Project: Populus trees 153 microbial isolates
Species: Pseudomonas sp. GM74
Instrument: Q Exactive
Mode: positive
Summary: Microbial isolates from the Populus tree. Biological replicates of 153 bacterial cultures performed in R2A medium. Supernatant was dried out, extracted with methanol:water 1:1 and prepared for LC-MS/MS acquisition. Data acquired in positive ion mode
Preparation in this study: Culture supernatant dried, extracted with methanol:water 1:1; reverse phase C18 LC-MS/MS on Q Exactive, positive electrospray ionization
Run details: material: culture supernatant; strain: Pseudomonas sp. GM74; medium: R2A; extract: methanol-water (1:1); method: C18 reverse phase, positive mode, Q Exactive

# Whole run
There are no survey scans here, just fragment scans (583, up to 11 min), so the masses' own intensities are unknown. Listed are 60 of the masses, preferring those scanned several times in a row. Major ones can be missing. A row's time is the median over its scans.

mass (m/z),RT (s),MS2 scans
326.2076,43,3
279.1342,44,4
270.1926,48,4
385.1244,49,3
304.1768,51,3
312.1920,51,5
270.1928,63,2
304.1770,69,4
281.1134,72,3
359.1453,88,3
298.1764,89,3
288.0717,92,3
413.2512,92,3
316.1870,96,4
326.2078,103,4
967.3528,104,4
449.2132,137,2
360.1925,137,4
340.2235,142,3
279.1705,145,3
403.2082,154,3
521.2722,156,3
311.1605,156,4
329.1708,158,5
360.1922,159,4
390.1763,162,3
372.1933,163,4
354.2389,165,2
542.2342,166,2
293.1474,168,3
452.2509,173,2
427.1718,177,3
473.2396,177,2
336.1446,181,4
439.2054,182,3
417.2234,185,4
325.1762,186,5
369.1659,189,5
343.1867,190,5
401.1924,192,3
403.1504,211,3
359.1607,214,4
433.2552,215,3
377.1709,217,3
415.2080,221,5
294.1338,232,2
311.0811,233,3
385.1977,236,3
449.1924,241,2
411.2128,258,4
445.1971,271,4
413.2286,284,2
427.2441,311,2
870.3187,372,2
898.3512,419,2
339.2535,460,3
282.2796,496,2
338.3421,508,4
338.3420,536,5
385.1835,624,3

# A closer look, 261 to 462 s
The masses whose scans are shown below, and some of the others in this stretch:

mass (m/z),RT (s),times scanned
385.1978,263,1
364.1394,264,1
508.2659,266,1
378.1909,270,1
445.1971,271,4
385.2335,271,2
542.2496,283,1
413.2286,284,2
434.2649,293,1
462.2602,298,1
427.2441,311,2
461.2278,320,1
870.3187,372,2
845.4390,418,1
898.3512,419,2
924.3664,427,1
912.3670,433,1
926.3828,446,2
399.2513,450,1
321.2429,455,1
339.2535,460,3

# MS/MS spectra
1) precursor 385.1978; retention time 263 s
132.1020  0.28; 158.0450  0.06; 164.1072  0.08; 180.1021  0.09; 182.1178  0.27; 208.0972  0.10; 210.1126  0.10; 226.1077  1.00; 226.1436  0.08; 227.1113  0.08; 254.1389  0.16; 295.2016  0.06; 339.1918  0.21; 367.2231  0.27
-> Likely formula C18H28N2O7 ([M+H]+, ion C18H29N2O7+).
Assigned peaks: m/z 132.1020 C6H14NO2+; m/z 158.0450 C6H8NO4+; m/z 164.1072 C10H14NO+; m/z 180.1021 C10H14NO2+; m/z 182.1178 C10H16NO2+; m/z 208.0972 C11H14NO3+ loss of C7H15NO4; m/z 210.1126 C11H16NO3+ loss of C7H13NO4; m/z 226.1077 C11H16NO4+ loss of C7H13NO3; m/z 226.1436 C12H20NO3+ loss of C6H9NO4; m/z 254.1389 C13H20NO4+ loss of C5H9NO3; m/z 295.2016 C16H27N2O3+ loss of C2H2O4; m/z 339.1918 C17H27N2O5+ loss of CH2O2

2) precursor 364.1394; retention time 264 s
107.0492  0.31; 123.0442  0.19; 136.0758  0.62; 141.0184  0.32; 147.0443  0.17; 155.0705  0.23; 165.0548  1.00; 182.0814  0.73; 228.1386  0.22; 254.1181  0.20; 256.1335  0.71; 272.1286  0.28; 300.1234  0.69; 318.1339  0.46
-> The ion is C18H22NO7+.
Assigned peaks: m/z 107.0492 C7H7O+; m/z 123.0442 C7H7O2+; m/z 136.0758 C8H10NO+; m/z 141.0184 C6H5O4+; m/z 147.0443 C9H7O2+; m/z 155.0705 C8H11O3+; m/z 165.0548 C9H9O3+ loss of C9H13NO4; m/z 182.0814 C9H12NO3+ loss of C9H10O4; m/z 228.1386 C15H18NO+ loss of C3H4O6; m/z 254.1181 C16H16NO2+ loss of C2H6O5; m/z 256.1335 C16H18NO2+ loss of C2H4O5; m/z 272.1286 C16H18NO3+ loss of C2H4O4; m/z 300.1234 C17H18NO4+ loss of CH2O2 + H2O; m/z 318.1339 C17H20NO5+ loss of CH2O2

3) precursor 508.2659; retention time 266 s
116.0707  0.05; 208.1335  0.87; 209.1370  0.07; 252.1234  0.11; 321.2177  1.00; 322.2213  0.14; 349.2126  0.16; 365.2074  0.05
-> Ion formula probably C25H38N3O8+. Another ion of the same compound would help confirm this.
Assigned peaks: m/z 116.0707 C5H10NO2+; m/z 208.1335 C12H18NO2+; m/z 252.1234 C13H18NO4+; m/z 321.2177 C18H29N2O3+ loss of C7H9NO5; m/z 349.2126 C19H29N2O4+ loss of C6H9NO4; m/z 365.2074 C19H29N2O5+ loss of C6H9NO3

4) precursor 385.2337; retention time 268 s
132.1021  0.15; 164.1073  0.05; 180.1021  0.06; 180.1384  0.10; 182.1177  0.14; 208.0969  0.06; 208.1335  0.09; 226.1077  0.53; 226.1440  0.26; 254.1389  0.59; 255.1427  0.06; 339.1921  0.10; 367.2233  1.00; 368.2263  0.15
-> Likely formula C19H32N2O6 ([M+H]+, ion C19H33N2O6+).
Assigned peaks: m/z 132.1021 C6H14NO2+; m/z 164.1073 C10H14NO+; m/z 180.1021 C10H14NO2+; m/z 180.1384 C11H18NO+; m/z 182.1177 C10H16NO2+; m/z 208.0969 C11H14NO3+ loss of C8H19NO3; m/z 208.1335 C12H18NO2+ loss of C7H15NO4; m/z 226.1077 C11H16NO4+ loss of C8H17NO2; m/z 226.1440 C12H20NO3+ loss of C7H13NO3; m/z 254.1389 C13H20NO4+ loss of C6H13NO2; m/z 339.1921 C17H27N2O5+ loss of C2H6O; m/z 367.2233 C19H31N2O5+ loss of H2O

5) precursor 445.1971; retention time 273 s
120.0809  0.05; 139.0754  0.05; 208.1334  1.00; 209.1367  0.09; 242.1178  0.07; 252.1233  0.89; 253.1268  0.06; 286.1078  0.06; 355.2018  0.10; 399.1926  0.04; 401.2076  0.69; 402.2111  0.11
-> Likely formula C23H28N2O7 ([M+H]+, ion C23H29N2O7+).
Assigned peaks: m/z 120.0809 C8H10N+; m/z 139.0754 C8H11O2+; m/z 208.1334 C12H18NO2+; m/z 242.1178 C15H16NO2+; m/z 252.1233 C13H18NO4+ loss of C10H11NO3; m/z 286.1078 C16H16NO4+ loss of C7H13NO3; m/z 355.2018 C21H27N2O3+ loss of C2H2O4; m/z 399.1926 C22H27N2O5+ loss of CH2O2; m/z 401.2076 C22H29N2O5+ loss of CO2

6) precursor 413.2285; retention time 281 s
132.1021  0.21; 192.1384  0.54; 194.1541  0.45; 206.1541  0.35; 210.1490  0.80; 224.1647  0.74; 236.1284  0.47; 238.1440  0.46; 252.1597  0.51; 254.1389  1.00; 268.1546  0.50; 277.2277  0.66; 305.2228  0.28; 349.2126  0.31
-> Likely formula C20H32N2O7 ([M+H]+, ion C20H33N2O7+). Likely class: Carboxylic acids and derivatives.
Assigned peaks: m/z 132.1021 C6H14NO2+; m/z 192.1384 C12H18NO+; m/z 194.1541 C12H20NO+; m/z 206.1541 C13H20NO+; m/z 210.1490 C12H20NO2+; m/z 224.1647 C13H22NO2+ loss of C7H11NO5; m/z 236.1284 C13H18NO3+ loss of C7H15NO4; m/z 238.1440 C13H20NO3+ loss of C7H13NO4; m/z 252.1597 C14H22NO3+ loss of C6H11NO4; m/z 254.1389 C13H20NO4+ loss of C7H13NO3; m/z 268.1546 C14H22NO4+ loss of C6H11NO3; m/z 277.2277 C17H29N2O+ loss of C3H4O6; m/z 305.2228 C18H29N2O2+ loss of C2H4O5; m/z 349.2126 C19H29N2O4+ loss of CH2O2 + H2O

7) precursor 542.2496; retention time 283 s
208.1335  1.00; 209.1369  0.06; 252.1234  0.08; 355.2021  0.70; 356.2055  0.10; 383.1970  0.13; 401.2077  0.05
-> Ion formula probably C28H36N3O8+. Another ion of the same compound would help confirm this.
Assigned peaks: m/z 208.1335 C12H18NO2+; m/z 252.1234 C13H18NO4+; m/z 355.2021 C21H27N2O3+ loss of C7H9NO5; m/z 383.1970 C22H27N2O4+ loss of C6H9NO4; m/z 401.2077 C22H29N2O5+ loss of C6H7NO3

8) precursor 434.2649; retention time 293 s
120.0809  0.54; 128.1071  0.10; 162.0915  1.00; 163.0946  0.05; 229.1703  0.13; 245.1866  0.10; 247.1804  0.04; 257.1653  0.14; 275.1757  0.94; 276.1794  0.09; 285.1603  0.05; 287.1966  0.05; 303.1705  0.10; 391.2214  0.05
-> Likely formula C23H35N3O5 ([M+H]+, ion C23H36N3O5+).
Assigned peaks: m/z 120.0809 C8H10N+; m/z 128.1071 C7H14NO+; m/z 162.0915 C10H12NO+; m/z 229.1703 C15H21N2+; m/z 245.1866 C12H25N2O3+ loss of C11H11NO2; m/z 247.1804 C15H23N2O+ loss of C8H13NO4; m/z 257.1653 C16H21N2O+ loss of C7H15NO4; m/z 275.1757 C16H23N2O2+ loss of C7H13NO3; m/z 285.1603 C17H21N2O2+ loss of C6H15NO3; m/z 287.1966 C14H27N2O4+ loss of C9H9NO; m/z 303.1705 C17H23N2O3+ loss of C6H13NO2

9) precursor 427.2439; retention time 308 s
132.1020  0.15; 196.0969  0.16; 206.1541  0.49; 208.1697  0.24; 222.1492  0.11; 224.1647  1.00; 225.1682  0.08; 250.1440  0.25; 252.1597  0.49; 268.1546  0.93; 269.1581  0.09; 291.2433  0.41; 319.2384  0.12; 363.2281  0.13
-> Likely formula C21H34N2O7 ([M+H]+, ion C21H35N2O7+).
Assigned peaks: m/z 132.1020 C6H14NO2+; m/z 196.0969 C10H14NO3+; m/z 206.1541 C13H20NO+; m/z 208.1697 C13H22NO+; m/z 222.1492 C13H20NO2+; m/z 224.1647 C13H22NO2+; m/z 250.1440 C14H20NO3+ loss of C7H15NO4; m/z 252.1597 C14H22NO3+ loss of C7H13NO4; m/z 268.1546 C14H22NO4+ loss of C7H13NO3; m/z 291.2433 C18H31N2O+ loss of C3H4O6; m/z 319.2384 C19H31N2O2+ loss of C2H4O5; m/z 363.2281 C20H31N2O4+ loss of CH2O2 + H2O

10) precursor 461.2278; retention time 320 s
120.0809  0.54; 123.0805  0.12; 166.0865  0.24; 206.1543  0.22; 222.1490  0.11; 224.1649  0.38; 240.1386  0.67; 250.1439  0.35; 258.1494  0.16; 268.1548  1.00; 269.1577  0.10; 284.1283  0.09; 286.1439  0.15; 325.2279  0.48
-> Ion formula probably C24H33N2O7+.
Assigned peaks: m/z 120.0809 C8H10N+; m/z 123.0805 C8H11O+; m/z 166.0865 C9H12NO2+; m/z 206.1543 C13H20NO+; m/z 222.1490 C13H20NO2+; m/z 224.1649 C13H22NO2+; m/z 240.1386 C16H18NO+; m/z 250.1439 C14H20NO3+; m/z 258.1494 C16H20NO2+; m/z 268.1548 C14H22NO4+ loss of C10H11NO3; m/z 284.1283 C17H18NO3+ loss of C7H15NO4; m/z 286.1439 C17H20NO3+ loss of C7H13NO4; m/z 325.2279 C21H29N2O+ loss of C3H4O6

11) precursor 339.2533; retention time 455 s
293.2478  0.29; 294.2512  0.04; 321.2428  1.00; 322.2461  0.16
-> Likely formula C20H34O4 ([M+H]+, ion C20H35O4+).
Assigned peaks: m/z 293.2478 C19H33O2+ loss of CH2O2; m/z 321.2428 C20H33O3+ loss of H2O
Chance of each structure for C20H34O4 [M+H]+: 3-(1-hydroxydodecylidene)-6-propyloxane-2,4-dione, CCCCCCCCCCCC(O)=C1C(=O)CC(CCC)OC1=O, p=29%; not listed, p=71%

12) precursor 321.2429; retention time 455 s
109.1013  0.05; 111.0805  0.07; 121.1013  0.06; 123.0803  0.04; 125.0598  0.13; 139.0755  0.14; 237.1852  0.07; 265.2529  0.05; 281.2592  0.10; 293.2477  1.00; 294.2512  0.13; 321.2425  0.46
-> The ion is C20H33O3+.
Assigned peaks: m/z 109.1013 C8H13+; m/z 111.0805 C7H11O+; m/z 121.1013 C9H13+; m/z 123.0803 C8H11O+ loss of C12H22O2; m/z 125.0598 C7H9O2+ loss of C13H24O; m/z 139.0755 C8H11O2+ loss of C12H22O; m/z 237.1852 C15H25O2+ loss of C5H8O; m/z 265.2529 C18H33O+ loss of C2O2; m/z 293.2477 C19H33O2+ loss of CO; m/z 321.2425 C20H33O3+ (precursor)

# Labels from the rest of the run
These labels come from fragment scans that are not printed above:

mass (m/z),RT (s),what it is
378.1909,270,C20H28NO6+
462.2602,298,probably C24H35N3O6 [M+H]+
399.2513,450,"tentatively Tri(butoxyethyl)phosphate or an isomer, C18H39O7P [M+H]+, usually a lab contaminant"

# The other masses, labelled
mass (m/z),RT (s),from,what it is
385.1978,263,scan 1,probably C18H28N2O7 [M+H]+
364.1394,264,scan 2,C18H22NO7+
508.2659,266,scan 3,tentatively C25H38N3O8+
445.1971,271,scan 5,probably C23H28N2O7 [M+H]+
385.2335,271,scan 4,probably C19H32N2O6 [M+H]+
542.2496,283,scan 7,tentatively C28H36N3O8+
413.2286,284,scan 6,probably C20H32N2O7 [M+H]+
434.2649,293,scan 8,probably C23H35N3O5 [M+H]+
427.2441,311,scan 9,probably C21H34N2O7 [M+H]+
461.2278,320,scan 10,tentatively C24H33N2O7+
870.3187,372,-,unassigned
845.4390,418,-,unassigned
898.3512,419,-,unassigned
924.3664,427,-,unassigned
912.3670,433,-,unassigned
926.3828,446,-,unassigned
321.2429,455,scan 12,C20H33O3+
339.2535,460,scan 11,probably C20H34O4 [M+H]+